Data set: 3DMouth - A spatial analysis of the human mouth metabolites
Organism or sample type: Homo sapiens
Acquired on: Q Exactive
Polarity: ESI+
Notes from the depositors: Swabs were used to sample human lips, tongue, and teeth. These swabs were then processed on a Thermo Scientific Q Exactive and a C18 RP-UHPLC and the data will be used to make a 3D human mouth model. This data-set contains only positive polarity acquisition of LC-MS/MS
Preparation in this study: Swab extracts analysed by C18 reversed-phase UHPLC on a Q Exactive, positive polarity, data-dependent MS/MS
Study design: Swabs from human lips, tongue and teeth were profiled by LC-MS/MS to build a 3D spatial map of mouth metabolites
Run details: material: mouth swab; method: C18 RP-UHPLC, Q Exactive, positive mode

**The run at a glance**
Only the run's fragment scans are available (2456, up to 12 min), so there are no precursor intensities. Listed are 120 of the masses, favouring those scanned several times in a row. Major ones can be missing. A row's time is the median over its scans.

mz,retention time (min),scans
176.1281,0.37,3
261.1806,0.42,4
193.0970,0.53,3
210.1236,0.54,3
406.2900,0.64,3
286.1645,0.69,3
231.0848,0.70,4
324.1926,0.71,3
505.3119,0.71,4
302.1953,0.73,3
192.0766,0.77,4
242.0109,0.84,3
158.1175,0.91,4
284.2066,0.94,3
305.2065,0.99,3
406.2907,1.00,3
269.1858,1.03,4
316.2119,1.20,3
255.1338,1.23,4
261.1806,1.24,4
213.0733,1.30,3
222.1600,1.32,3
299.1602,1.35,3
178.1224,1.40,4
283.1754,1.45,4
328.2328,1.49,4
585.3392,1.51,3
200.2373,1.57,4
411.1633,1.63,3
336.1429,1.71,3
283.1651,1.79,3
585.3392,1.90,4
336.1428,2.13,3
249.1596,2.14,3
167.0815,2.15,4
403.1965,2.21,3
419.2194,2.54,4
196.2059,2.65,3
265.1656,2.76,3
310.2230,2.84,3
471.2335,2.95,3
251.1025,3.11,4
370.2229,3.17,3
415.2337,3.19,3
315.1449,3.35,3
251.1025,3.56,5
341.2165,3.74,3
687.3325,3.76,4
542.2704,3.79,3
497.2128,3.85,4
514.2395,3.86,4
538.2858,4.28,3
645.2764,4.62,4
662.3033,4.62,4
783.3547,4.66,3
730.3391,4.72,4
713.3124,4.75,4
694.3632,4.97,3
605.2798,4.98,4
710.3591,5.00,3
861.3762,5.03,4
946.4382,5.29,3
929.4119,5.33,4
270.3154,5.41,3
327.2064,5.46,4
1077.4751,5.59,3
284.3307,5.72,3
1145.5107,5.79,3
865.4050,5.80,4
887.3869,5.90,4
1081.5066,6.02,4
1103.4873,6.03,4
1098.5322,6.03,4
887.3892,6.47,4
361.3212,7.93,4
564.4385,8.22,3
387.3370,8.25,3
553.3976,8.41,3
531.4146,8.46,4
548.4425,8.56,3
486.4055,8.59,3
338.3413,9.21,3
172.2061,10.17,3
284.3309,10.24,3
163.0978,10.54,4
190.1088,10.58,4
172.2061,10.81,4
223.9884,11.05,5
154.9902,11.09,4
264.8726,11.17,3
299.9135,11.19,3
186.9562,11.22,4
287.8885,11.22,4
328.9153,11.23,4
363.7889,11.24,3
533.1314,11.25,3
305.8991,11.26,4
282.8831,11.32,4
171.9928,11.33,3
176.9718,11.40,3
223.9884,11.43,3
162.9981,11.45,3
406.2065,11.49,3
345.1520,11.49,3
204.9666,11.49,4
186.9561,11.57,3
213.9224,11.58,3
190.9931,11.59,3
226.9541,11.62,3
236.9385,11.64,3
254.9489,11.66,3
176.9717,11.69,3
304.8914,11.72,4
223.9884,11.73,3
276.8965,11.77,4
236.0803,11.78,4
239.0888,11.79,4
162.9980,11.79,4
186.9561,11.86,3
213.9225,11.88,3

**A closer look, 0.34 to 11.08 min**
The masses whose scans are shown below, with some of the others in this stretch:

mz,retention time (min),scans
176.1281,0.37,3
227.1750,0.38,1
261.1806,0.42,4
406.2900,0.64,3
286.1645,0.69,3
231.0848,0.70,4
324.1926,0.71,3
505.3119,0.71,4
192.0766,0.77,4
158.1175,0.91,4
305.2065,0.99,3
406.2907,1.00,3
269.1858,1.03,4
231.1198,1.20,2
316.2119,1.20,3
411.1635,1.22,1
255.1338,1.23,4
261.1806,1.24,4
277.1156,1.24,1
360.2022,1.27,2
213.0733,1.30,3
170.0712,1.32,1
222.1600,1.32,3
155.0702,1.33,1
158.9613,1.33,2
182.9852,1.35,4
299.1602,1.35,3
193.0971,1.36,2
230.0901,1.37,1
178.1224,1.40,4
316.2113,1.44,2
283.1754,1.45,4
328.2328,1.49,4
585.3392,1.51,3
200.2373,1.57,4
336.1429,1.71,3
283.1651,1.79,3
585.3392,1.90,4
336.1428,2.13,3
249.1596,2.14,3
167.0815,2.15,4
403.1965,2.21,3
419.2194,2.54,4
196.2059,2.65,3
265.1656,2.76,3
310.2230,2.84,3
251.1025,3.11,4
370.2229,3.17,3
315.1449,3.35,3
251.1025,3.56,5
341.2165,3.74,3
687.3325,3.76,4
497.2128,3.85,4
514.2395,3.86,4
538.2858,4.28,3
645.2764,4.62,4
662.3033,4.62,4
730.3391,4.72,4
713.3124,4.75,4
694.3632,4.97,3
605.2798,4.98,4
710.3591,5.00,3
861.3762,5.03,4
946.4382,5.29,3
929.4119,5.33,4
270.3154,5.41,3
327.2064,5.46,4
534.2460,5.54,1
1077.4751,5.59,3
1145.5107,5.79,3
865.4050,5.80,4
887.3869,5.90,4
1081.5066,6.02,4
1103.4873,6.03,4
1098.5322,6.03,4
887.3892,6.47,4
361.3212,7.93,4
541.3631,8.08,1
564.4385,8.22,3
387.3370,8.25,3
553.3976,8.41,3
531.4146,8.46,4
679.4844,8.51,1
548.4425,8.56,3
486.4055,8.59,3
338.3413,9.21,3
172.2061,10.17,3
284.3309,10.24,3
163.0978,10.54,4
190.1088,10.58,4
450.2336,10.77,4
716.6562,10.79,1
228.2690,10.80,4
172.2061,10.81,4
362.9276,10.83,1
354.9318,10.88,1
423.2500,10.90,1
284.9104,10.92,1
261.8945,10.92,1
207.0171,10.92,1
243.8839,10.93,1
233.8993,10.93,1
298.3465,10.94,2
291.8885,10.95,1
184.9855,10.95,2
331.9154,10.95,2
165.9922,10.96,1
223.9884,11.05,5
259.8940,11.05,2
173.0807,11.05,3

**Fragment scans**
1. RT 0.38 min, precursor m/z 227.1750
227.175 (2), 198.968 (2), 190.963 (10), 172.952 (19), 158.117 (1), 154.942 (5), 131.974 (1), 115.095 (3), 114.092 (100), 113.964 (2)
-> Tentative composition C12H23N2O2+. Confidence 0.86.
Peak formulas, by exact mass:
  114.092 C6H12NO+
  227.175 C12H23N2O2+ (precursor)

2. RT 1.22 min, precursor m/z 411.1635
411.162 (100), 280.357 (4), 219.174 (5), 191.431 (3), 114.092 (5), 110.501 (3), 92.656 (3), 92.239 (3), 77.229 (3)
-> Tentative composition C18H28NaO9+. This ion alone may not settle the call.

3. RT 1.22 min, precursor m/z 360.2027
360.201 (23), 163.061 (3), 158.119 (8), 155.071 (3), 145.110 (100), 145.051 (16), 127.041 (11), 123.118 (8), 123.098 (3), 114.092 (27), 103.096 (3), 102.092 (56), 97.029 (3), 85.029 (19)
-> Tentative composition C17H30NO7+. A better scan would help confirm this. Confidence 0.77.
Peak formulas, by exact mass:
  85.029 C4H5O2+
  102.092 C5H12NO+
  114.092 C6H12NO+
  123.118 C9H15+
  360.201 C17H30NO7+ (precursor)

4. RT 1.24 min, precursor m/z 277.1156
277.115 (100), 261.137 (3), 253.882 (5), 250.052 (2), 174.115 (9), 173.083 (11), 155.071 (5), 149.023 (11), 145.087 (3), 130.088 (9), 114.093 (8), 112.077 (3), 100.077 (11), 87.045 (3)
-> The ion is C12H18N2NaO4+. This ion alone may not settle the call. Confidence 0.97.
Peak formulas, by exact mass:
  87.045 C4H7O2+
  112.077 C6H10NO+
  145.087 C7H13O3+
  149.023 C8H5O3+
  174.115 C11H14N2+•
  277.115 C12H18N2NaO4+ (precursor)

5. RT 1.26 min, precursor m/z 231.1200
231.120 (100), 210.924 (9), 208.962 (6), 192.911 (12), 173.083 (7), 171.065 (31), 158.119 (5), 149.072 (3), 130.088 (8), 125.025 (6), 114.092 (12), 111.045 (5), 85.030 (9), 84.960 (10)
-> Tentative composition C9H20NaO5+. A better scan would help confirm this.

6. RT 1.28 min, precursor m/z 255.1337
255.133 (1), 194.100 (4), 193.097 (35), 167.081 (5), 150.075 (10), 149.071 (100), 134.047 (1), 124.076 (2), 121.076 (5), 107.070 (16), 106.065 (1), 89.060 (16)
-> Tentatively Cc1ccc(NC(=O)OCCOCCO)cc1N or a related isomer (C12H18N2O4, [M+H]+). Confidence 0.51.
Peak formulas, by exact mass:
  89.060 C4H9O2+
  107.070 C4H11O3+
  121.076 C7H9N2+
  149.071 C8H9N2O+
  167.081 C8H11N2O2+
  193.097 C10H13N2O2+
  255.133 C12H19N2O4+ (precursor)
Possible structures for C12H18N2O4 [M+H]+ (probability):
  Cc1ccc(NC(=O)OCCOCCO)cc1N, p=0.39
  Cc1ccc(N)cc1NC(=O)OCCOCCO, p=0.21
  Cc1c(N)cccc1NC(=O)OCCOCCO, p=0.15
  other, p=0.25

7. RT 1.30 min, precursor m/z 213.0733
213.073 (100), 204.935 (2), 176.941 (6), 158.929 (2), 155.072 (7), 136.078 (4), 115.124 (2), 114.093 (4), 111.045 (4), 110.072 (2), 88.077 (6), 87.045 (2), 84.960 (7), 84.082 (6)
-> By mass alone: 87.045 C4H7O2+.

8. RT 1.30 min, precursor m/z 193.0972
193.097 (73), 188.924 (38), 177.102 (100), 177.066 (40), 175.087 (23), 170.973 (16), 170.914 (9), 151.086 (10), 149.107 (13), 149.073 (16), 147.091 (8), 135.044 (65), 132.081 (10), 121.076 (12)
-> The ion is C10H13N2O2+.

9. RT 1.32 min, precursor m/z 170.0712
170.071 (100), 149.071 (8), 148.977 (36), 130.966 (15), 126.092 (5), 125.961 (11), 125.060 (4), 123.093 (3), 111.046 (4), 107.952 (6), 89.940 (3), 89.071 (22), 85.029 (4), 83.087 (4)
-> By mass alone: 89.071 C3H9N2O+.

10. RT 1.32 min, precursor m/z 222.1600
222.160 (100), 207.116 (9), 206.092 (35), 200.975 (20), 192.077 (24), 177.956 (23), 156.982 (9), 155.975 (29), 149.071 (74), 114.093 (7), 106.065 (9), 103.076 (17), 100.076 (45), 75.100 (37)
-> Ion C12H20N3O+, likely [M+H]+ of C12H19N3O; structure open.

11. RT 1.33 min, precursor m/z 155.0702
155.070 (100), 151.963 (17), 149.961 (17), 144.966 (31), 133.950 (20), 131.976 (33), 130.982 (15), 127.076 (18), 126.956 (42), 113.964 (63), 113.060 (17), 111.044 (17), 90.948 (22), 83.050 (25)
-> Tentative composition C8H11O3+. A better scan would help confirm this. Much of the strong signal is not assigned to this ion.

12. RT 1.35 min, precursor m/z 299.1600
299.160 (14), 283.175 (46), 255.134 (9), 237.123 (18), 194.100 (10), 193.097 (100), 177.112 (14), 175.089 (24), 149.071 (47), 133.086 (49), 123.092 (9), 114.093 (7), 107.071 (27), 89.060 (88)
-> Tentative composition C14H23N2O5+. A better scan would help confirm this. Confidence 0.80.
Peak formulas, by exact mass:
  89.060 C4H9O2+
  107.071 C4H11O3+
  123.092 C7H11N2+
  133.086 C6H13O3+
  149.071 C8H9N2O+
  177.112 C8H17O4+
  193.097 C10H13N2O2+
  237.123 C12H17N2O3+
  255.134 C12H19N2O4+
  299.160 C14H23N2O5+ (precursor)

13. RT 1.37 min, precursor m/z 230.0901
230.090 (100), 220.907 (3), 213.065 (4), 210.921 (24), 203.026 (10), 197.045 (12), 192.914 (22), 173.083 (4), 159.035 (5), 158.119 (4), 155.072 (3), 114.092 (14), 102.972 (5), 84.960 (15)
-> The ion is C10H13N3NaO2+. This ion alone may not settle the call.

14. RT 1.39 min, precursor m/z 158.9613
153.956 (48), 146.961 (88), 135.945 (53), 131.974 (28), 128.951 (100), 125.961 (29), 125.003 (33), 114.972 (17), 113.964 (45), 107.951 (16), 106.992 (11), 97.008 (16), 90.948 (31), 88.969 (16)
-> Reads as inorganic or metal-containing ion. Confidence 0.80.

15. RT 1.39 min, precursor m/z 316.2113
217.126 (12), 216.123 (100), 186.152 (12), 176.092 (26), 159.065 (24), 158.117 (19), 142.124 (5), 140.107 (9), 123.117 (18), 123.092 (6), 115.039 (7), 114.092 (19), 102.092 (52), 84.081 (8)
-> Candidate ion formulas, none certain: C16H30NO5+, score 0.62. Top candidate: [M+H]+ of C16H29NO5. Assuming C16H30NO5+: assigned ions: 216.123 C10H18NO4+, 176.092 C7H14NO4+, 159.065 C7H11O4+, 158.117 C8H16NO2+, 140.107 C8H14NO+, 123.117 C9H15+, 115.039 C5H7O3+, 114.092 C6H12NO+, 102.092 C5H12NO+, 84.081 C5H10N+.

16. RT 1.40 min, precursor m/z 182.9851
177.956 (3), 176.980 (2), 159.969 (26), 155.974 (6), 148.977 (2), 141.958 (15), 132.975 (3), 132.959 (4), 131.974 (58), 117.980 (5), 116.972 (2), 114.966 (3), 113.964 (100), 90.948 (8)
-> Reads as inorganic or metal-containing ion. Confidence 0.80.

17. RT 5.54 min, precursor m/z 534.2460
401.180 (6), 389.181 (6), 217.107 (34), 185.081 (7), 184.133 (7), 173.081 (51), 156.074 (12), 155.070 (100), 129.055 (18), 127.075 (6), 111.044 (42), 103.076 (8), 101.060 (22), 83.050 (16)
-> By mass alone: 83.050 C5H7O+.

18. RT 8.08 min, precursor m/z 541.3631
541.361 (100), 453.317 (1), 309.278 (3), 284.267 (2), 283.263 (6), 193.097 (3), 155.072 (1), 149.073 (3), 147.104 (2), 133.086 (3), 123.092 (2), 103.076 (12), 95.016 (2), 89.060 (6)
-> By mass alone: 123.092 C7H11N2+, 89.060 C4H9O2+. Commonly read as 89.060 (polyethylene glycol unit), though other structures fit.

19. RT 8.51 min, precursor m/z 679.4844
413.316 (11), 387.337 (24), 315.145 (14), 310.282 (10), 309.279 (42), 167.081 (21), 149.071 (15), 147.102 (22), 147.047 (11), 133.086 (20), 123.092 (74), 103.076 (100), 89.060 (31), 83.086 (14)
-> By mass alone: 123.092 C7H11N2+, 89.060 C4H9O2+, 83.086 C6H11+. Commonly read as 89.060 (polyethylene glycol unit), though other structures fit.

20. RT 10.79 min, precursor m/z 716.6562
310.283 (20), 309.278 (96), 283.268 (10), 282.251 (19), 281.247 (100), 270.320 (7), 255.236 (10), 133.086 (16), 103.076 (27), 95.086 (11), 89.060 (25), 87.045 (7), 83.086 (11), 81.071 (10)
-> Tentative composition C46H86NO4+. The call may need more than this one scan. Confidence 0.51.
Peak formulas, by exact mass:
  83.086 C6H11+
  95.086 C7H11+
  103.076 C5H11O2+
  281.247 C18H33O2+
  309.278 C20H37O2+
Possible structures for C46H82O4 [M+NH4]+ (probability):
  CCCCCCCCCCCCCCCC(=O)OC(CO)COC1CCC2(C)C(=CCC3C2CCC2(C)C(C(C)CCCC(C)C)CCC32)C1, p=0.16
  other, p=0.84

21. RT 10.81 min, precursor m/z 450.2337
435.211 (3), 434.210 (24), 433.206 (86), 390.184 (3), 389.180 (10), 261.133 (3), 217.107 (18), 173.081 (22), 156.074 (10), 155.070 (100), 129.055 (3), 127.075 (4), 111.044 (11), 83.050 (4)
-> [M+NH4]+ of C20H32O10, probably 1,4,7,14,17,20-hexaoxacyclohexacosane-8,13,21,26-tetrone, O=C1CCCCC(=O)OCCOCCOC(=O)CCCCC(=O)OCCOCCO1. Confidence 0.74.
Peak formulas, by exact mass:
  83.050 C5H7O+
  111.044 C6H7O2+
  217.107 C10H17O5+
  389.180 C18H29O9+
  433.206 C20H33O10+
Possible structures for C20H32O10 [M+NH4]+ (probability):
  1,4,7,14,17,20-hexaoxacyclohexacosane-8,13,21,26-tetrone, O=C1CCCCC(=O)OCCOCCOC(=O)CCCCC(=O)OCCOCCO1, p=0.74
  other, p=0.26

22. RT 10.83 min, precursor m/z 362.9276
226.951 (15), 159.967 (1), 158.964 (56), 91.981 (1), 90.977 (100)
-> Reads as salt cluster ion. Confidence 0.94.

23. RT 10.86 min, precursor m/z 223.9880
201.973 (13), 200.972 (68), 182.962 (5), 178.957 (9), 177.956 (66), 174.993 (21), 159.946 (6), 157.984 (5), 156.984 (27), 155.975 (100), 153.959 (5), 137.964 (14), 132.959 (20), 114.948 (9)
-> Reads as inorganic or metal-containing ion. Confidence 0.80.

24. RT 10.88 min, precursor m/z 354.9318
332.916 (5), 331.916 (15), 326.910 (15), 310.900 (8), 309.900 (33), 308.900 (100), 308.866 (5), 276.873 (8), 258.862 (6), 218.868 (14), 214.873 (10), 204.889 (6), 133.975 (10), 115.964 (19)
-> Reads as inorganic or metal-containing ion. Confidence 0.80.

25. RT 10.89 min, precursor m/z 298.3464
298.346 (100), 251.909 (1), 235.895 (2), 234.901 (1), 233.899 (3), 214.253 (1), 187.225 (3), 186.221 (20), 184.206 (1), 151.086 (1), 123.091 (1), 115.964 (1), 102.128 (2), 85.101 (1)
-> Tentative composition C20H44N+. Confidence 0.84.
Peak formulas, by exact mass:
  102.128 C6H16N+
  186.221 C12H28N+
  298.346 C20H44N+ (precursor)

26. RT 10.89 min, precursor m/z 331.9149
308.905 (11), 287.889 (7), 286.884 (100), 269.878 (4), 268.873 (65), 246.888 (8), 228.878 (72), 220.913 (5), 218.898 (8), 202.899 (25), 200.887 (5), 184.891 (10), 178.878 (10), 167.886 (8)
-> Reads as inorganic or metal-containing ion. Confidence 0.80.

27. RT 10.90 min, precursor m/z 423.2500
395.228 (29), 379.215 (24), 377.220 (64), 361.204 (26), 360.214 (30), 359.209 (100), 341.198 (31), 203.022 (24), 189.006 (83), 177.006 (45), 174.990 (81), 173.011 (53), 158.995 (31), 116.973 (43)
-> Not annotated.

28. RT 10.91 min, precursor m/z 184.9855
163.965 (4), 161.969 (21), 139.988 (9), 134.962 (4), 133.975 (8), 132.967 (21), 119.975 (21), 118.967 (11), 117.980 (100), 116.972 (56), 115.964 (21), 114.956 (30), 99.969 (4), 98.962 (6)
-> Reads as inorganic or metal-containing ion. Confidence 0.80.

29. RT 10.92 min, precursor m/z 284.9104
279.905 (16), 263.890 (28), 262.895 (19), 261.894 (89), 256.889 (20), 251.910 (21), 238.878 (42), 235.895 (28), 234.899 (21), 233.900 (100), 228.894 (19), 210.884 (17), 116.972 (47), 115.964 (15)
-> Reads as inorganic or metal-containing ion. Confidence 0.80.

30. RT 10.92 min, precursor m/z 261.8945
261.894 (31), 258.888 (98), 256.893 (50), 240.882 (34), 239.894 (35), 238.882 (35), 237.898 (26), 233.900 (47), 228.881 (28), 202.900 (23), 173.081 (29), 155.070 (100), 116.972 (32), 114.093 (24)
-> Reads as inorganic or metal-containing ion. Confidence 0.80.

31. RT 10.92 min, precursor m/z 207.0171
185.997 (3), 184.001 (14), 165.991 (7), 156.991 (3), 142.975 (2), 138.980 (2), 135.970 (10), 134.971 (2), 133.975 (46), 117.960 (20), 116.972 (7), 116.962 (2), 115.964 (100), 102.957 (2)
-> Reads as inorganic or metal-containing ion. Confidence 0.80.

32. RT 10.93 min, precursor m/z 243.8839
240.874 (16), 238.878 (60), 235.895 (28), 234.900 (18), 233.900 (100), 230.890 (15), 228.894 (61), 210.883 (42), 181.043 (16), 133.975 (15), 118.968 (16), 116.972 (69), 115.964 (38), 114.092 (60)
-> Reads as inorganic or metal-containing ion. Confidence 0.80.

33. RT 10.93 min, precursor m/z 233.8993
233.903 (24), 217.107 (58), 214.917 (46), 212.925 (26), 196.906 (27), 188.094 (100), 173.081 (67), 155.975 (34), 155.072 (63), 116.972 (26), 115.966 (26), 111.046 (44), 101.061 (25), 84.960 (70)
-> Unassigned.

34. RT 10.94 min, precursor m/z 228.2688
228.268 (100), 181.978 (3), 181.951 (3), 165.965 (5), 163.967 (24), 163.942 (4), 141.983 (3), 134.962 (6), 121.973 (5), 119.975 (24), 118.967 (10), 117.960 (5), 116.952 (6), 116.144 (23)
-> Tentative composition C15H34N+. A better scan would help confirm this.

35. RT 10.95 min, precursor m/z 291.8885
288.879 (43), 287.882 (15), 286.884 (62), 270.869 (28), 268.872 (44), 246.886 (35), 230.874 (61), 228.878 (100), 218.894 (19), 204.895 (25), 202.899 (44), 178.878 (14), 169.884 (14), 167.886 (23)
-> Reads as inorganic or metal-containing ion. Confidence 0.80.

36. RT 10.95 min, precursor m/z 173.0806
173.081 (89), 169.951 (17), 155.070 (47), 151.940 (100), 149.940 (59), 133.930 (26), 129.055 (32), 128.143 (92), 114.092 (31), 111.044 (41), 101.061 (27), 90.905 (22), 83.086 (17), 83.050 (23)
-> The ion is C8H13O4+. A better scan would help confirm this. Much of the strong signal is not assigned to this ion.

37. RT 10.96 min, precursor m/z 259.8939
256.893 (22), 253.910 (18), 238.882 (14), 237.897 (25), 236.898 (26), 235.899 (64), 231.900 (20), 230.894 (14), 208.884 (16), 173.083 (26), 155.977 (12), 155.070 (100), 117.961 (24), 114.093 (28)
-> Reads as inorganic or metal-containing ion. Confidence 0.80.

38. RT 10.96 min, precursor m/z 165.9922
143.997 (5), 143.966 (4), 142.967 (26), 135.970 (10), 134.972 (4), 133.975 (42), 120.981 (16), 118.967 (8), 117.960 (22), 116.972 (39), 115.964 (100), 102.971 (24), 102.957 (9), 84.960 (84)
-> Reads as inorganic or metal-containing ion. Confidence 0.80.

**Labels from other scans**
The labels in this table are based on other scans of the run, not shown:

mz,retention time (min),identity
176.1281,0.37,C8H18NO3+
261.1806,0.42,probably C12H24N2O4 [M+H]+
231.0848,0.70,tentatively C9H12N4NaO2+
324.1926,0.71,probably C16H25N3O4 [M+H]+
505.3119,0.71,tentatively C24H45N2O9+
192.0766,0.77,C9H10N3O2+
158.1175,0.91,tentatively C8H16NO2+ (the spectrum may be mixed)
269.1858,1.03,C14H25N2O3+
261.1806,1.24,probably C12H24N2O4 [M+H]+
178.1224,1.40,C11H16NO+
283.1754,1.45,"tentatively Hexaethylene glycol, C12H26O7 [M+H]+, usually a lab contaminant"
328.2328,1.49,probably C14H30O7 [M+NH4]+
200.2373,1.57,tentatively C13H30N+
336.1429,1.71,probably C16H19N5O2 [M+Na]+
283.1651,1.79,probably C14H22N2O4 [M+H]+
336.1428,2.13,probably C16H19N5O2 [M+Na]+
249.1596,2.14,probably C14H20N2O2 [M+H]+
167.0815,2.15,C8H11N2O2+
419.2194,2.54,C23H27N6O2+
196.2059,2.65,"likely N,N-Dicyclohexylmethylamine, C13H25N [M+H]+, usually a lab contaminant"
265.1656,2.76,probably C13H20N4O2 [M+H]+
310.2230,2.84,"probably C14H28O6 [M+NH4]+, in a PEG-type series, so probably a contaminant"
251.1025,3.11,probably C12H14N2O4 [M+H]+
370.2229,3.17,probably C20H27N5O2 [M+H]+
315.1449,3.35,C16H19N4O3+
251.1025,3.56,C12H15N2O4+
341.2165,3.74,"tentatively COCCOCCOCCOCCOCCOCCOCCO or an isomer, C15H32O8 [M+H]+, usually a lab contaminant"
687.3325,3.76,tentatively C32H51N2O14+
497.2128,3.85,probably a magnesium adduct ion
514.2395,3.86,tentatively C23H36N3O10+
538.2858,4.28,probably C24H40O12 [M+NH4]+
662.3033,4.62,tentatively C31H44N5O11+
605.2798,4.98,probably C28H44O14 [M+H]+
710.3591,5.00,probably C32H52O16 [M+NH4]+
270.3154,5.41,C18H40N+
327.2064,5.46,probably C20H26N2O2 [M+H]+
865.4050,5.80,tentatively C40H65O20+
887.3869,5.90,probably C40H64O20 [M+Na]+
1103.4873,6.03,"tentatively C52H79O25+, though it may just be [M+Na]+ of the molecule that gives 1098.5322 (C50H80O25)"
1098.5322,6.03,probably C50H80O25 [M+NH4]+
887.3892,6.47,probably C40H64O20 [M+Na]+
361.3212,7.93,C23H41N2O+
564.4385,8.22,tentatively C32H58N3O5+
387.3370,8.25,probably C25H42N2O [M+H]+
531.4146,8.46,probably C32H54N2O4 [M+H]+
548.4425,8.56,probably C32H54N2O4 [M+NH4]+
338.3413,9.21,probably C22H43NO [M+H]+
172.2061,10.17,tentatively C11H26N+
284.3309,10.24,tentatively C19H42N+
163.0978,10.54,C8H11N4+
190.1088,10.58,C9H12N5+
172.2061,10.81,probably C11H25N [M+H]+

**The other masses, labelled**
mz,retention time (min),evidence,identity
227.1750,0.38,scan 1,tentatively C12H23N2O2+
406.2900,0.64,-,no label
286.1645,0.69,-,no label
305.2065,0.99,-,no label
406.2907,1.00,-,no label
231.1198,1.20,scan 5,tentatively C9H20NaO5+
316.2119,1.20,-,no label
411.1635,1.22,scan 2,tentatively C18H28NaO9+
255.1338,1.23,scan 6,"tentatively Cc1ccc(NC(=O)OCCOCCO)cc1N or an isomer, C12H18N2O4 [M+H]+"
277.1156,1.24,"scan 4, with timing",probably [M+Na]+ of the molecule that gives 255.1338 (tentatively Cc1ccc(NC(=O)OCCOCCO)cc1N or an isomer)
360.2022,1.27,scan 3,tentatively C17H30NO7+
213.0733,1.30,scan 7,no label
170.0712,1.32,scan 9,no label
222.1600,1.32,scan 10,probably C12H19N3O [M+H]+
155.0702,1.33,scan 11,tentatively C8H11O3+ (the spectrum may be mixed)
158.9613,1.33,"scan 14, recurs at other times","probably an inorganic or metal-containing ion (perhaps background, or a peak's tail)"
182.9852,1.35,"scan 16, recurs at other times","probably an inorganic or metal-containing ion (perhaps background, or a peak's tail)"
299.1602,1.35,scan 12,tentatively C14H23N2O5+
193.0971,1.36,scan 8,probably C10H13N2O2+
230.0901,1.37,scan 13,probably C10H13N3NaO2+
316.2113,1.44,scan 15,no label
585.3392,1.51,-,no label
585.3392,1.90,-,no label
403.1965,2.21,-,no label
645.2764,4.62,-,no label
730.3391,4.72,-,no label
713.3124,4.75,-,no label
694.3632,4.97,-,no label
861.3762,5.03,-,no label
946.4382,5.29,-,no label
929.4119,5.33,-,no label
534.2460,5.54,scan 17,no label
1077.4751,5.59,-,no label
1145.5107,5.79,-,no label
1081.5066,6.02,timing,probably [M+H]+ of the molecule that gives 1098.5322 (C50H80O25)
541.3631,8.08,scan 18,no label
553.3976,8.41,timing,probably [M+Na]+ of the molecule that gives 531.4146 (C32H54N2O4)
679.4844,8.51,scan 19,no label
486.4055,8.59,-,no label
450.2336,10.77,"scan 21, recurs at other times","likely 1,4,7,14,17,20-hexaoxacyclohexacosane-8,13,21,26-tetrone, C20H32O10 [M+NH4]+, usually a lab contaminant (perhaps background, or a peak's tail)"
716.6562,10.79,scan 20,tentatively C46H86NO4+
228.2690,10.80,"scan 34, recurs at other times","tentatively C15H34N+ (perhaps background, or a peak's tail)"
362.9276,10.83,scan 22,probably a salt cluster ion
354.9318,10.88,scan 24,probably an inorganic or metal-containing ion
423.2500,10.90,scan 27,no label
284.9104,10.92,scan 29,probably an inorganic or metal-containing ion
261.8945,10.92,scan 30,probably an inorganic or metal-containing ion
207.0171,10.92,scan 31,probably an inorganic or metal-containing ion
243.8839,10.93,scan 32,probably an inorganic or metal-containing ion
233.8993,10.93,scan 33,no label
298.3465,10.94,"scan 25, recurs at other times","tentatively C20H44N+ (perhaps background, or a peak's tail)"
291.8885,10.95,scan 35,probably an inorganic or metal-containing ion
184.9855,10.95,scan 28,probably an inorganic or metal-containing ion
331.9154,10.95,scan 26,probably an inorganic or metal-containing ion
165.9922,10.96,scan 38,probably an inorganic or metal-containing ion
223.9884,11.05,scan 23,probably an inorganic or metal-containing ion
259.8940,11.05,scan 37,probably an inorganic or metal-containing ion
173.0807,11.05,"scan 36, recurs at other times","probably C8H13O4+ (the spectrum may be mixed) (perhaps background, or a peak's tail)"

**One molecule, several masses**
- At 1.23 min, 2 masses probably come from one molecule, tentatively Cc1ccc(NC(=O)OCCOCCO)cc1N or an isomer (C12H18N2O4): 255.1338 [M+H]+ and 277.1156 [M+Na]+.
- At 6.03 min, 2 masses probably come from one molecule, C50H80O25: 1098.5322 [M+NH4]+ and 1081.5066 [M+H]+.
- At 8.46 min, 2 masses probably come from one molecule, C32H54N2O4: 531.4146 [M+H]+ and 553.3976 [M+Na]+.